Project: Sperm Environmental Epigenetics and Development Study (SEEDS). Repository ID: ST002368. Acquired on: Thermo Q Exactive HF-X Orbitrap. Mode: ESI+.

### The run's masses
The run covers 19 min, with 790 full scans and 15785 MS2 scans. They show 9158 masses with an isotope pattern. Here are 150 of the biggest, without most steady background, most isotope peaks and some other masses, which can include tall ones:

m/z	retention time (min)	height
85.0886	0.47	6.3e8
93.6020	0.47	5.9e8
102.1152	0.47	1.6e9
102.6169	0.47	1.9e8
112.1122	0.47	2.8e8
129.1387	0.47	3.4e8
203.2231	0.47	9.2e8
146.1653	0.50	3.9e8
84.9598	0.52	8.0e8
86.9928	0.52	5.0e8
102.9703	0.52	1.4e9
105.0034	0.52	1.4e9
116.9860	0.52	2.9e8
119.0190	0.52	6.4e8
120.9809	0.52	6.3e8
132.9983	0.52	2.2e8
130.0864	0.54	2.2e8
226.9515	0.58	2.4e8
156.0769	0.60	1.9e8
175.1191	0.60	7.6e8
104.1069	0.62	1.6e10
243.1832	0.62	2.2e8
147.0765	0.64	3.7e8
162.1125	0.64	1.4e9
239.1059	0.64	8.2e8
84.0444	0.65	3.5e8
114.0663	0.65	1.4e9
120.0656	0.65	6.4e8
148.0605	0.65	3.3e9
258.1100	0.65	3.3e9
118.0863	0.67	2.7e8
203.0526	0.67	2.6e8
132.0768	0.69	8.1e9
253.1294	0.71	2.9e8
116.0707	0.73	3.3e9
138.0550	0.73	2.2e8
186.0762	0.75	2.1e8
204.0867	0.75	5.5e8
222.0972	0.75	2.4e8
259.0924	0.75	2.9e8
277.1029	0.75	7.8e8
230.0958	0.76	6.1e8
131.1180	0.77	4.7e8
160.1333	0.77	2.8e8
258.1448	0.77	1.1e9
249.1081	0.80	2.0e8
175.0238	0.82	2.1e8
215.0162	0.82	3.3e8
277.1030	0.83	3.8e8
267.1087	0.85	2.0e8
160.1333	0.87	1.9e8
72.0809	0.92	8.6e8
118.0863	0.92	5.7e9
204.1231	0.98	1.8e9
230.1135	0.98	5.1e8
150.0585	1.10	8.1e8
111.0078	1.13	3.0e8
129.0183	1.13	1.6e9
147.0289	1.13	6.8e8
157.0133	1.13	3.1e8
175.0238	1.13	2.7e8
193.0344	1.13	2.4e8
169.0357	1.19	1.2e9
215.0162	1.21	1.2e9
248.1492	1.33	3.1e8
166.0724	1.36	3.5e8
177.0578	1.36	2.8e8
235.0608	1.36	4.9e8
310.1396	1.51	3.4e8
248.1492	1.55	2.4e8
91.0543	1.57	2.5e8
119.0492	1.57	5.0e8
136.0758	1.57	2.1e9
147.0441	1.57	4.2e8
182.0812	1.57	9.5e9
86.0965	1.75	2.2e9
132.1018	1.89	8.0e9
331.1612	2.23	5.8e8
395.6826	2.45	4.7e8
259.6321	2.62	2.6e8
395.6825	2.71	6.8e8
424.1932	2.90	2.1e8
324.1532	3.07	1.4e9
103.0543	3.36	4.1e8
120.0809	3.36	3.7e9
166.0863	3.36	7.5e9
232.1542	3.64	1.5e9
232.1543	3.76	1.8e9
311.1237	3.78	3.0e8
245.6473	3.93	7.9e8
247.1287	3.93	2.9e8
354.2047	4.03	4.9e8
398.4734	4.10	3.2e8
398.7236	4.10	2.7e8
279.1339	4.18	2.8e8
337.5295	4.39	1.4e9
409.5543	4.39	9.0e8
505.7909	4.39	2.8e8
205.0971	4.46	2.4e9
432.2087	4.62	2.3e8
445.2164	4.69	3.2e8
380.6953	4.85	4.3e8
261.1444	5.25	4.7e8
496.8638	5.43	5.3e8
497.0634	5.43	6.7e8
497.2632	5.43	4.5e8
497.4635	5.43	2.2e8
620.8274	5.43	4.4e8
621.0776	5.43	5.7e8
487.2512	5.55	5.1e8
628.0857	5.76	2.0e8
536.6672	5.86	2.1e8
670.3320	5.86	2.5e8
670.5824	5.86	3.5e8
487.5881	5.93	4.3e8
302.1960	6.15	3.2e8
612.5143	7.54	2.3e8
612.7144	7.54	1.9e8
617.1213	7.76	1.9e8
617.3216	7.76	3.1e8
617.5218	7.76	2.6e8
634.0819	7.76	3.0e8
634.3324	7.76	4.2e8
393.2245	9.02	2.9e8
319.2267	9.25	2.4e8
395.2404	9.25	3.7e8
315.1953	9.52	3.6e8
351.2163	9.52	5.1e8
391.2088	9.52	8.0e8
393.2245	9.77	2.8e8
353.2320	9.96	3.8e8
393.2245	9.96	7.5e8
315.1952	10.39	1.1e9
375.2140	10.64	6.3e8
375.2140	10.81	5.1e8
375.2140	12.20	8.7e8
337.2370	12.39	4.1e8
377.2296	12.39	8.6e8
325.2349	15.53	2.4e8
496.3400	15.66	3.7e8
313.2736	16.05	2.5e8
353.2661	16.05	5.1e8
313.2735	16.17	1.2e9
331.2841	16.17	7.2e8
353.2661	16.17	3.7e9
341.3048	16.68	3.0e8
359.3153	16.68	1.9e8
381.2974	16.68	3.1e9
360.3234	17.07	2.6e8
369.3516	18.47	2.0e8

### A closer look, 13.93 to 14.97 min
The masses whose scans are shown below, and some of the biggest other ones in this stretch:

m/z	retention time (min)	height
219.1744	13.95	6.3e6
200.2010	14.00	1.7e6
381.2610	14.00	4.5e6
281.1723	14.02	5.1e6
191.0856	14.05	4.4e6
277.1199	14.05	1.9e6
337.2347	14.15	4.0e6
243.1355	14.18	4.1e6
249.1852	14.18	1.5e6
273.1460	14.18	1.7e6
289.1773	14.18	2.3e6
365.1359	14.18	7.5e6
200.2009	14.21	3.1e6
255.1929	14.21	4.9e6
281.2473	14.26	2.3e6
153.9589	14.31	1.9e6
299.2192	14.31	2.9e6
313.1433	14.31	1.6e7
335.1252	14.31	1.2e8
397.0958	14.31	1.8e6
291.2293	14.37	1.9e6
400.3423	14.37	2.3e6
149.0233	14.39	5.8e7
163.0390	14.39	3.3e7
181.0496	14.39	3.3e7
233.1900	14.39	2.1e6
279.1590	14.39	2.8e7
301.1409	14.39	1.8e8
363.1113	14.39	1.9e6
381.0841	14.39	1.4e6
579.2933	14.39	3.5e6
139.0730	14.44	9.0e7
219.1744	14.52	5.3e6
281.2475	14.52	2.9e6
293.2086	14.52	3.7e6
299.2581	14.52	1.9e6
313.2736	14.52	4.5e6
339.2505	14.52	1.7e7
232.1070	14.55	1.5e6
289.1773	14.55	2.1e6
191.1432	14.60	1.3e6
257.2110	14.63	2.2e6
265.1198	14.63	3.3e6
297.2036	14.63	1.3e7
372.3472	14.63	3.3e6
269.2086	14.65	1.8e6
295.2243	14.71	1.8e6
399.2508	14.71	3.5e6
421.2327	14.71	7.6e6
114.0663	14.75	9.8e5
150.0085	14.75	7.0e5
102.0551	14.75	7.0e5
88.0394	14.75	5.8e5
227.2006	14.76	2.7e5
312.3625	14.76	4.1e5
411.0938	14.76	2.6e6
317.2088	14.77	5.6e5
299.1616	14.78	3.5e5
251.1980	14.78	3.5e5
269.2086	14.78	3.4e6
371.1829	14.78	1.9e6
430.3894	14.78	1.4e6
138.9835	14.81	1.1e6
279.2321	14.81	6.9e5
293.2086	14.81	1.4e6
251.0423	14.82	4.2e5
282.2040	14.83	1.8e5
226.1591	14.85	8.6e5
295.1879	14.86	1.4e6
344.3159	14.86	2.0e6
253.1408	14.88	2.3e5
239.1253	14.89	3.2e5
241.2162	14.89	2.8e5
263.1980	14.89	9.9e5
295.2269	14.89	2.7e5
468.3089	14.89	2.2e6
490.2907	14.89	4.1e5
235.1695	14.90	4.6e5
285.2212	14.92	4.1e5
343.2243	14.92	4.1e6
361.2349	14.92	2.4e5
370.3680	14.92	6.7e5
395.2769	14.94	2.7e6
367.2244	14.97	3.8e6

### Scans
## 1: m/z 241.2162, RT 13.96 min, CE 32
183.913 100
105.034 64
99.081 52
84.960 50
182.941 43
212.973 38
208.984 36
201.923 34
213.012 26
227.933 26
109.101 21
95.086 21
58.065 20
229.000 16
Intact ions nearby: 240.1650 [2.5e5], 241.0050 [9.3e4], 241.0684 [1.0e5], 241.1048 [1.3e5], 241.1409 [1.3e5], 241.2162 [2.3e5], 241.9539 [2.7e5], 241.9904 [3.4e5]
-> Fragments with one fitting formula: 109.101 C8H13+, 99.081 C6H11O+, 95.086 C7H11+. No formula scored well. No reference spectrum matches. The spectrum may be mixed.

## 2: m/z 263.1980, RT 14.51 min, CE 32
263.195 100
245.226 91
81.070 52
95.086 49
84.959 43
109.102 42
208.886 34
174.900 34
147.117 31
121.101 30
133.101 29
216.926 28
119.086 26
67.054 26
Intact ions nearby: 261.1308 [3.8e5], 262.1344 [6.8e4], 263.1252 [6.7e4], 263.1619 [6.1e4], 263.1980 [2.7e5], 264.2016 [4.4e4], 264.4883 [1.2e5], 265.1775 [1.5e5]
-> Reads as inorganic or metal-containing ion. A better scan would help confirm this. (p = 0.78)

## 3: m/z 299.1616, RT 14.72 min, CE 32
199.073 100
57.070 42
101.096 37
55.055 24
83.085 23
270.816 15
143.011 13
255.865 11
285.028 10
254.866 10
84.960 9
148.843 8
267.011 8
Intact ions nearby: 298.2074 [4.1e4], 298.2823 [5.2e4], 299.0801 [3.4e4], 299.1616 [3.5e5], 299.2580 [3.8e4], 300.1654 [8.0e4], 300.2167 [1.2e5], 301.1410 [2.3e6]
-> [M+H]+ of C12H27O6P. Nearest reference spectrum Bis(2-butoxyethyl) hydrogen phosphate, CCCCOCCOP(=O)(O)OCCOCCCC; the fit is partial, so an isomer is as likely.
Fragment ions: 55.055: C4H7+; 57.070: C4H9+; 83.085: C6H11+; 101.096: C6H13O+; 143.011: C2H8O5P+; 199.073: C6H16O5P+

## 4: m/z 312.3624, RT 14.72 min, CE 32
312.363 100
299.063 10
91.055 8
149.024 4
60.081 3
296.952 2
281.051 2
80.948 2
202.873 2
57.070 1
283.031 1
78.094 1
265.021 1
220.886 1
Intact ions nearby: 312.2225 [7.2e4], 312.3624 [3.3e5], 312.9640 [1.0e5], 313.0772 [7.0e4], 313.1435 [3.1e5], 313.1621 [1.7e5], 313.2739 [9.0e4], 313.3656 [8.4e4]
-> Fragments with one fitting formula: 91.055 C7H7+, 60.081 C3H10N+, 57.070 C4H9+. Possible markers: 91.055 (benzyl or tropylium). No formula scored well. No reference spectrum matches.

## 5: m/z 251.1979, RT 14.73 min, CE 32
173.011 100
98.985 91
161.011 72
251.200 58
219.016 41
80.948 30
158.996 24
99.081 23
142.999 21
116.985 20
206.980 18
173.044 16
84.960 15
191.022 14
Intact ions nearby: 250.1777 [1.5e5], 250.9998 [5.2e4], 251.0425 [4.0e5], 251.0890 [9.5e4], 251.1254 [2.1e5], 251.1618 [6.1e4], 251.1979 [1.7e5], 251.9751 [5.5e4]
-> Fragments with one fitting formula: 99.081 C6H11O+. No formula scored well. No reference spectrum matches. The spectrum may be mixed.

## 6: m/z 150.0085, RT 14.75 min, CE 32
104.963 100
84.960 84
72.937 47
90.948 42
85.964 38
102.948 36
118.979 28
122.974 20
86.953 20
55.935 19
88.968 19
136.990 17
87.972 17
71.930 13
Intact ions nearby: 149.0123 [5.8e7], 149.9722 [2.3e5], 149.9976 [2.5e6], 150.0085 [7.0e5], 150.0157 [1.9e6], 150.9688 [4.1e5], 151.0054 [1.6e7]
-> Reads as inorganic or metal-containing ion. (p = 0.80) The spectrum may be mixed.

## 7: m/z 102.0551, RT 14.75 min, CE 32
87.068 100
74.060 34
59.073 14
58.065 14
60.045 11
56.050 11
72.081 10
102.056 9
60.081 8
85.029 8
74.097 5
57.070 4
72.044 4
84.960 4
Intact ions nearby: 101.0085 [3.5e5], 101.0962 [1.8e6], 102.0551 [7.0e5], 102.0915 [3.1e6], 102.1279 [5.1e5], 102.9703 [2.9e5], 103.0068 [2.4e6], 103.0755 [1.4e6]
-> Likely formula C4H7NO2 ([M+H]+, ion C4H8NO2+). The spectrum may be mixed.

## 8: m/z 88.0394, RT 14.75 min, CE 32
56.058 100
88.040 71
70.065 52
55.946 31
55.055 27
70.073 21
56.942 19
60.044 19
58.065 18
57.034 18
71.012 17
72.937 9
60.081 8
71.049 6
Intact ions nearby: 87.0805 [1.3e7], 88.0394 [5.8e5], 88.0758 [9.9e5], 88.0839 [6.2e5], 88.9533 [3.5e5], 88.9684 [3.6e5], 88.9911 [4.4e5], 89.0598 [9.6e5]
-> Likely formula C3H5NO2 ([M+H]+, ion C3H6NO2+). The spectrum may be mixed.

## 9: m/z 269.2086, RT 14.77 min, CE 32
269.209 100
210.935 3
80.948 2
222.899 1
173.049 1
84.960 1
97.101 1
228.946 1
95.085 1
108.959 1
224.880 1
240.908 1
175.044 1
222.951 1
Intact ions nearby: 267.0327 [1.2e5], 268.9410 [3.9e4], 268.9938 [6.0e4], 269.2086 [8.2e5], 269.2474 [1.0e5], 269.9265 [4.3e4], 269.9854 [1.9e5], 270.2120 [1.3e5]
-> No formula scored well. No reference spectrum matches.

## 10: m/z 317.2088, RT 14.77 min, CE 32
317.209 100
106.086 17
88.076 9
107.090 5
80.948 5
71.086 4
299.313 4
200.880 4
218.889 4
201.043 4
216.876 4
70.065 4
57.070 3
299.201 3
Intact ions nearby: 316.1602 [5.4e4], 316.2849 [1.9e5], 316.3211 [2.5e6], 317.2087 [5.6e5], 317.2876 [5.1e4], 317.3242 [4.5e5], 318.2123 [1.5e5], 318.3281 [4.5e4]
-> Fragments with one fitting formula: 106.086 C4H12NO2+, 88.076 C4H10NO+, 71.086 C5H11+, 70.065 C4H8N+, 57.070 C4H9+. Possible markers: 70.065 (proline immonium). No formula scored well. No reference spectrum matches.

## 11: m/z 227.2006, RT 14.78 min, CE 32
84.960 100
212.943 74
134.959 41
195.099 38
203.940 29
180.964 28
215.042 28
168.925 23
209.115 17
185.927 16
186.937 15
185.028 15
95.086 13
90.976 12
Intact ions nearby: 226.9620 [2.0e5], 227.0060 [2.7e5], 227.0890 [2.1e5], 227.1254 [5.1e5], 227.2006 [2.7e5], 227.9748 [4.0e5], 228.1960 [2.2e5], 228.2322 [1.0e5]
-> Ion formula probably C14H27O2+. A better scan would help confirm this. Much of the strong signal is not assigned to this ion. The spectrum may be mixed.

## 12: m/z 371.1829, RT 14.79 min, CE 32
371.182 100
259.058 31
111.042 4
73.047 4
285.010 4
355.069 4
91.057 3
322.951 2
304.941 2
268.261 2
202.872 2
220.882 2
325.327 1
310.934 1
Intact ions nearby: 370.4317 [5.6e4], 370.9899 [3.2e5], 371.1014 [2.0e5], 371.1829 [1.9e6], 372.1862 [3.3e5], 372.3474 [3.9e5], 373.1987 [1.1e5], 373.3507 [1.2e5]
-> Likely formula C20H28O5 ([M+Na]+, ion C20H28NaO5+). (p = 0.82).
Fragment ions: 111.042: C4H8NaO2+; 259.058: C12H12NaO5+; 371.182: C20H28NaO5+ precursor

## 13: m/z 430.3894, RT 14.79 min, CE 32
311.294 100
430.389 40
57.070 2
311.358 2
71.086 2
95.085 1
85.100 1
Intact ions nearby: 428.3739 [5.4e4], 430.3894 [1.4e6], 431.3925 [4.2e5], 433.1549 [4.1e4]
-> The ion is C25H52NO4+. (p = 0.93). Likely class: Fatty Acyls.
Fragment ions: 311.294: C20H39O2+; 430.389: C25H52NO4+ precursor
Candidates for C25H52NO4 [M]+, with the chance of each: bis(2-hydroxyethyl)-methyl-(2-octadecanoyloxyethyl)azanium, CCCCCCCCCCCCCCCCCC(=O)OCC[N+](C)(CCO)CCO: 36%; something else: 64%

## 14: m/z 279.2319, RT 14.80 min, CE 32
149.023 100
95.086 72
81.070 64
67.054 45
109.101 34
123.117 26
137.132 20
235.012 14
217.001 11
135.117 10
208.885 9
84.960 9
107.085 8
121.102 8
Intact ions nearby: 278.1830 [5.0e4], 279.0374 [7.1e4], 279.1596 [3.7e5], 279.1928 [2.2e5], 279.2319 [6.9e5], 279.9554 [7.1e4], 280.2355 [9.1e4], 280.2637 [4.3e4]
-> Fragments with one fitting formula: 137.132 C10H17+, 135.117 C10H15+, 123.117 C9H15+, 121.102 C9H13+, 109.101 C8H13+, 107.085 C8H11+, 95.086 C7H11+, 81.070 C6H9+, 67.054 C5H7+. No formula scored well. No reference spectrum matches. The spectrum may be mixed.

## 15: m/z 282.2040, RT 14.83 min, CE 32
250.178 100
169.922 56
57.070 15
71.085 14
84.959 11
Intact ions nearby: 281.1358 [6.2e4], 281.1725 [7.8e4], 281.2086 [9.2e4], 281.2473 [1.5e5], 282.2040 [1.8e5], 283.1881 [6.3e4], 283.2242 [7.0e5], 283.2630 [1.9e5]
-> Neutral losses: CH4O to 250.178. Fragments with one fitting formula: 71.085 C5H11+, 57.070 C4H9+. No formula scored well. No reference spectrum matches.

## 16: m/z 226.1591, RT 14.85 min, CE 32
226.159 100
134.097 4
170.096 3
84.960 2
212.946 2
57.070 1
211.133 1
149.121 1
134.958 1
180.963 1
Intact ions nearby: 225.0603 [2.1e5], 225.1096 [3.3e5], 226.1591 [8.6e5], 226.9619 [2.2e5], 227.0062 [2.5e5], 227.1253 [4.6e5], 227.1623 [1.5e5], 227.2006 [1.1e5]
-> The ion is C16H20N+. (p = 1.00). Likely class: Benzene and substituted derivatives.
Fragment ions: 57.070: C4H9+; 134.097: C9H12N+ (C7H8 lost); 149.121: C10H15N+•; 170.096: C12H12N+ (C4H8 lost); 226.159: C16H20N+ precursor

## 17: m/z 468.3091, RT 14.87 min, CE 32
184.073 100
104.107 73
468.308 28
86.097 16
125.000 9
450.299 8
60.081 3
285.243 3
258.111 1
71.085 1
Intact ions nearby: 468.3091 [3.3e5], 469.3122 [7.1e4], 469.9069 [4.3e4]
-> Lipid: LPC 14:0 (C22H46NO7P, [M+H]+).
Fragment ions: 86.097: C5H12N+; 104.107: C5H14NO+; 125.000: C2H6O4P+; 184.073: C5H15NO4P+; 450.299: C22H45NO6P+ (H2O lost); 468.308: C22H47NO7P+ precursor

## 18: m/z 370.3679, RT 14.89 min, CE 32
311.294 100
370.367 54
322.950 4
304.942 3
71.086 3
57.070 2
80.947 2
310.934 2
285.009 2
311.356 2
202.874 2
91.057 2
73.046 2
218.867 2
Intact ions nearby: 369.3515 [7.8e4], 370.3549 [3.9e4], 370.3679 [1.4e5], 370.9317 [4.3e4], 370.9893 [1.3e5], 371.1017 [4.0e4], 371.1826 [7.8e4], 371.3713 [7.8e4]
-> Likely formula C23H48NO2 ([M]+, ion C23H48NO2+). (p = 0.99). Likely class: Organonitrogen compounds.
Fragment ions: 311.294: C20H39O2+ (C3H9N lost); 370.367: C23H48NO2+ precursor
Candidates for C23H48NO2 [M]+, with the chance of each: Choline stearate, CCCCCCCCCCCCCCCCCC(=O)OCC[N+](C)(C)C: 63%; something else: 37%

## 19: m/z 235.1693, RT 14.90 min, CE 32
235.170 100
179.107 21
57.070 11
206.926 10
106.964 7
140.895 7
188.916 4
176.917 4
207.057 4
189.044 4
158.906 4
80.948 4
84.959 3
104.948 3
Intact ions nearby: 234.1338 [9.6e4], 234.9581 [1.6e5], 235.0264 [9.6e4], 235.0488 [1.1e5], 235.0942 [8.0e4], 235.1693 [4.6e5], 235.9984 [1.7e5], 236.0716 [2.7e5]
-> The ion is C15H23O2+. The spectrum may be mixed.

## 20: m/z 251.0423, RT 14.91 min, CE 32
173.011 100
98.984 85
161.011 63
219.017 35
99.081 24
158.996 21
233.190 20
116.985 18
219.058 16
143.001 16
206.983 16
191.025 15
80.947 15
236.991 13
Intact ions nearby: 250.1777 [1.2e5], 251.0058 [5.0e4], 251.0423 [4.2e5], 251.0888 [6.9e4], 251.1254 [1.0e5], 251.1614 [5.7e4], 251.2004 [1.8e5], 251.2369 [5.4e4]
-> Reads as metal adduct ion. (p = 0.53) The spectrum may be mixed.

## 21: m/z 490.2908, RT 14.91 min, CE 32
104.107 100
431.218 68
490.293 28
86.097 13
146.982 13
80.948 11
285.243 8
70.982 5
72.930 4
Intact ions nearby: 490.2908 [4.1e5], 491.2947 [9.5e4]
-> Elutes with scan 17, and the two masses fit one molecule, C22H46NO7P, as [M+H]+ there and [M+Na]+ here. C22H46NO7P, seen as [M+Na]+: LPC 14:0. Branching and the place of the chain on the backbone are not determined. Compound class: lysophosphatidylcholine.
Fragment ions: 86.097: C5H12N+; 104.107: C5H14NO+; 146.982: C2H5NaO4P+; 285.243: C17H33O3+; 431.218: C19H37NaO7P+ (C3H9N lost); 490.293: C22H46NNaO7P+ precursor

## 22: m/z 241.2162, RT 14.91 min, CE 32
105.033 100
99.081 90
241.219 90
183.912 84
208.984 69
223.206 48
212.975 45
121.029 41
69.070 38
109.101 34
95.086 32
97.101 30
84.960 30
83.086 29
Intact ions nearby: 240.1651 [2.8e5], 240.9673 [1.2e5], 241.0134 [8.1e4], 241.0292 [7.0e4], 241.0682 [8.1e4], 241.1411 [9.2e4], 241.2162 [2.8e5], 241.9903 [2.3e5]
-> Neutral losses: H2O to 223.206. Fragments with one fitting formula: 109.101 C8H13+, 99.081 C6H11O+, 97.101 C7H13+, 95.086 C7H11+, 83.086 C6H11+, 69.070 C5H9+. No formula scored well. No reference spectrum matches. The spectrum may be mixed.

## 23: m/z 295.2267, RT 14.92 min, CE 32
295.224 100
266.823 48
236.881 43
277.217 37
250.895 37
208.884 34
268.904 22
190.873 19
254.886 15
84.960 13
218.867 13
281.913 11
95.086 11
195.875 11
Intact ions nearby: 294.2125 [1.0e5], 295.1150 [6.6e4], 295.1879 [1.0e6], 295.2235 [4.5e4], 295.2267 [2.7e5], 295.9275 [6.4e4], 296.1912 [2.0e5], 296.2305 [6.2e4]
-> Neutral losses: H2O to 277.217. Fragments with one fitting formula: 95.086 C7H11+. No formula scored well. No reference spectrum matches. The spectrum may be mixed.

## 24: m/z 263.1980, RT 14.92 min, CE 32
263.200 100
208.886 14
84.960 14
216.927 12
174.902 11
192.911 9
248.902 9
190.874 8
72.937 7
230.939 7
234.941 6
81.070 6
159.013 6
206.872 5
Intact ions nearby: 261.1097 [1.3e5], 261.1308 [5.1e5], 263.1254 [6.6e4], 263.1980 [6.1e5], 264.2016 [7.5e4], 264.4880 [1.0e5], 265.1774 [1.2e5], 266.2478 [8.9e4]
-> Reads as inorganic or metal-containing ion. (p = 0.80)

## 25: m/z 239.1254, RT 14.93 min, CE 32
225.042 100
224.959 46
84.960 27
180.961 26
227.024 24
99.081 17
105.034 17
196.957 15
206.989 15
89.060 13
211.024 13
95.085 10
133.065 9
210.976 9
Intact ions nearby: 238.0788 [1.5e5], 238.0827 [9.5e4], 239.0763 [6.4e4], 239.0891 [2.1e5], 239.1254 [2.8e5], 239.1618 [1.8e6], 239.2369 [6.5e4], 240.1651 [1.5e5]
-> Reads as metal adduct ion. (p = 0.93) The spectrum may be mixed.

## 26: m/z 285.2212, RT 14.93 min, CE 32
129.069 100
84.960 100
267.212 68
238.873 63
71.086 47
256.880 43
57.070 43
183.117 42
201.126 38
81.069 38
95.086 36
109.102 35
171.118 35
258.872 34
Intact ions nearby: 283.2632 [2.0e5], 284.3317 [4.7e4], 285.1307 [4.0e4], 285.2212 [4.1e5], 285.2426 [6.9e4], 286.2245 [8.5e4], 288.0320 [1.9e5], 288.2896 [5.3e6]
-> Fragments with one fitting formula: 95.086 C7H11+, 81.069 C6H9+, 71.086 C5H11+, 57.070 C4H9+. No formula scored well. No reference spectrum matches.

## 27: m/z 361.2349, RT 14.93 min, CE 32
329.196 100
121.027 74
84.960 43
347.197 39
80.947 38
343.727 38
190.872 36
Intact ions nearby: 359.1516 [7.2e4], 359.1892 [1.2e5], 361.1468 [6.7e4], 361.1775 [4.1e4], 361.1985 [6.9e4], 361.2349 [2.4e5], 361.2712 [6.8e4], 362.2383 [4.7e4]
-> The ion is C20H34NaO4+. This ion alone may not settle the call. The spectrum may be mixed.

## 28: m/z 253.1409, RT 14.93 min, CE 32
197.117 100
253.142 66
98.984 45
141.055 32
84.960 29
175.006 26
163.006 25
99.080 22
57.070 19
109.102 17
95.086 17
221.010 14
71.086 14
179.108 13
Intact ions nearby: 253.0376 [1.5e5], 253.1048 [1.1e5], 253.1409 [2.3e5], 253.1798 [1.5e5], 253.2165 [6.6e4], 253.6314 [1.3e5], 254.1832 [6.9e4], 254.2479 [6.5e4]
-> Ion formula probably C12H22NaO4+. The call may need more than this one scan. (p = 0.70) The spectrum may be mixed.
Fragment ions: 57.070: C4H9+; 71.086: C5H11+; 95.086: C7H11+; 99.080: C6H11O+; 109.102: C8H13+; 141.055: C7H9O3+; 179.108: C11H15O2+; 197.117: C11H17O3+; 253.142: C12H22NaO4+ precursor

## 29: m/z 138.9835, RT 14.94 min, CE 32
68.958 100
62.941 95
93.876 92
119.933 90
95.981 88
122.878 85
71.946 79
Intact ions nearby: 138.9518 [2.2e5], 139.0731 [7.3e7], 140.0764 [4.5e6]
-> Reads as inorganic or metal-containing ion. (p = 0.65) The spectrum may be mixed.

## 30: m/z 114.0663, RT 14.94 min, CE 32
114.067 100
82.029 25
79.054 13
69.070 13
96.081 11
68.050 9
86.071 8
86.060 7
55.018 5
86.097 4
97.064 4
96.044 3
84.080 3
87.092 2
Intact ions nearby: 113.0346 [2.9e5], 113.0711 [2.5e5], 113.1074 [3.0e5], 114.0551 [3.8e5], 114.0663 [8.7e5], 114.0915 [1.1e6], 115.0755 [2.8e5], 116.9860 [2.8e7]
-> The ion is C4H8N3O+. The spectrum may be mixed.

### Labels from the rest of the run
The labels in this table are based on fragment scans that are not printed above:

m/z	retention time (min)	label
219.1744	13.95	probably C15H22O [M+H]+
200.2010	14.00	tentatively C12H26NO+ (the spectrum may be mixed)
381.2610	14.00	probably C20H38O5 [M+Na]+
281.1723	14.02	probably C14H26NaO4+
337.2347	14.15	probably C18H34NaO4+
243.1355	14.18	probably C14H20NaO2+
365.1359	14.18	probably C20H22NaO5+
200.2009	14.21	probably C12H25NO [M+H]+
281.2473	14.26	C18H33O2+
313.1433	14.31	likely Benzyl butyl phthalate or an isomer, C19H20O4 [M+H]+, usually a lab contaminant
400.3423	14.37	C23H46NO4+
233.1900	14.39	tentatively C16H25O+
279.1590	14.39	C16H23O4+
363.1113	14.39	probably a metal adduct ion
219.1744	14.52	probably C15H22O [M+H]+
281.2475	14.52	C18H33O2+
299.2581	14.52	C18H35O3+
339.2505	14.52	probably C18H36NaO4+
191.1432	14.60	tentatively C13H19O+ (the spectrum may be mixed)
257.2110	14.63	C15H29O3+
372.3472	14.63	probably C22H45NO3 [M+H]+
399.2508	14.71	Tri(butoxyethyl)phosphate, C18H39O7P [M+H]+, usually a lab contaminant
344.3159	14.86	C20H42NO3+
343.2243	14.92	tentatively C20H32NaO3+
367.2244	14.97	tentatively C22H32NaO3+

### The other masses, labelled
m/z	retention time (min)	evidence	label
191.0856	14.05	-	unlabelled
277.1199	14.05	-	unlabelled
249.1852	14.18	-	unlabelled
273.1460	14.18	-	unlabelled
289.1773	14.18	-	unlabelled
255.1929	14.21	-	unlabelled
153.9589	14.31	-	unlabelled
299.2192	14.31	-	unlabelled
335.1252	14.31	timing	probably [M+Na]+ of the molecule that gives 313.1433 (likely Benzyl butyl phthalate or an isomer), usually a lab contaminant
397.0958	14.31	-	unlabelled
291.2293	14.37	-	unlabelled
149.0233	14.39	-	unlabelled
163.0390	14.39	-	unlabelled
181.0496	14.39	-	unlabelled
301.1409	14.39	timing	probably [M+Na]+ of the molecule that gives 279.1590 (C16H22O4)
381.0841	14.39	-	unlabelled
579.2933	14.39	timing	probably [2M+Na]+ of the molecule that gives 279.1590 (C16H22O4)
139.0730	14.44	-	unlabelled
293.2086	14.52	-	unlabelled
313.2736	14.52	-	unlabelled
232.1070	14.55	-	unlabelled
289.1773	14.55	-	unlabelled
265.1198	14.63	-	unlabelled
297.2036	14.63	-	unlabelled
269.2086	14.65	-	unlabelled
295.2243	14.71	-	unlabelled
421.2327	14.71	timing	probably [M+Na]+ of the molecule that gives 399.2508 (Tri(butoxyethyl)phosphate), usually a lab contaminant
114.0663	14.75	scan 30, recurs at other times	probably C4H8N3O+ (the spectrum may be mixed) (perhaps background, or a peak's tail)
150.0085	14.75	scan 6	probably an inorganic or metal-containing ion
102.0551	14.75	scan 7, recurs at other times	probably C4H7NO2 [M+H]+ (the spectrum may be mixed) (perhaps background, or a peak's tail)
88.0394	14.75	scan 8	probably C3H5NO2 [M+H]+ (the spectrum may be mixed)
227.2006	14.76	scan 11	tentatively C14H27O2+ (the spectrum may be mixed)
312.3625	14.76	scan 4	unlabelled
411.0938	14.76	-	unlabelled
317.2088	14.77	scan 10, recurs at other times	unlabelled (perhaps background, or a peak's tail)
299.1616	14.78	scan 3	tentatively Bis(2-butoxyethyl) hydrogen phosphate or an isomer, C12H27O6P [M+H]+, usually a lab contaminant
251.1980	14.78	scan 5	unlabelled
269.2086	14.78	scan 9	unlabelled
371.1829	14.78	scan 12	probably C20H28O5 [M+Na]+
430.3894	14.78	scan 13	C25H52NO4+
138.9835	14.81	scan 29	probably an inorganic or metal-containing ion
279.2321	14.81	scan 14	unlabelled
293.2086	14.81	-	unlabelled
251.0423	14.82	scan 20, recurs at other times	probably a metal adduct ion (perhaps background, or a peak's tail)
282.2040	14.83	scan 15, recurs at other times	unlabelled (perhaps background, or a peak's tail)
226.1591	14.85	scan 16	C16H20N+
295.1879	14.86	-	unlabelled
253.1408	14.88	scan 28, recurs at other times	tentatively C12H22NaO4+ (the spectrum may be mixed) (perhaps background, or a peak's tail)
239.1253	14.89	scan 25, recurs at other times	probably a metal adduct ion (perhaps background, or a peak's tail)
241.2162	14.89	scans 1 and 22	unlabelled
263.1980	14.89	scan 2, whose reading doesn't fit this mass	unlabelled
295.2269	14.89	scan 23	unlabelled
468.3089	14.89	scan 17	LPC 14:0, C22H46NO7P [M+H]+
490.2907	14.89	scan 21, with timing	probably [M+Na]+ of the molecule that gives 468.3089 (LPC 14:0)
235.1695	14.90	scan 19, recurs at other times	probably C15H23O2+ (the spectrum may be mixed) (perhaps background, or a peak's tail)
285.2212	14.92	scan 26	unlabelled
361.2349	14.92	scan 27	probably C20H34NaO4+ (the spectrum may be mixed)
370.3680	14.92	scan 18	probably C23H48NO2 [M]+
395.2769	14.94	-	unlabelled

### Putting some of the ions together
- At 14.31 min, 2 masses probably come from one molecule, likely Benzyl butyl phthalate or an isomer (C19H20O4), usually a lab contaminant: 313.1433 [M+H]+ and 335.1252 [M+Na]+.
- At 14.39 min, 3 masses probably come from one molecule, C16H22O4: 279.1590 [M+H]+, 301.1409 [M+Na]+ and 579.2933 [2M+Na]+.
- At 14.71 min, 2 masses probably come from one molecule, Tri(butoxyethyl)phosphate (C18H39O7P), usually a lab contaminant: 399.2508 [M+H]+ and 421.2327 [M+Na]+.
- At 14.89 min, 2 masses probably come from one molecule, LPC 14:0 (C22H46NO7P): 468.3089 [M+H]+ and 490.2907 [M+Na]+.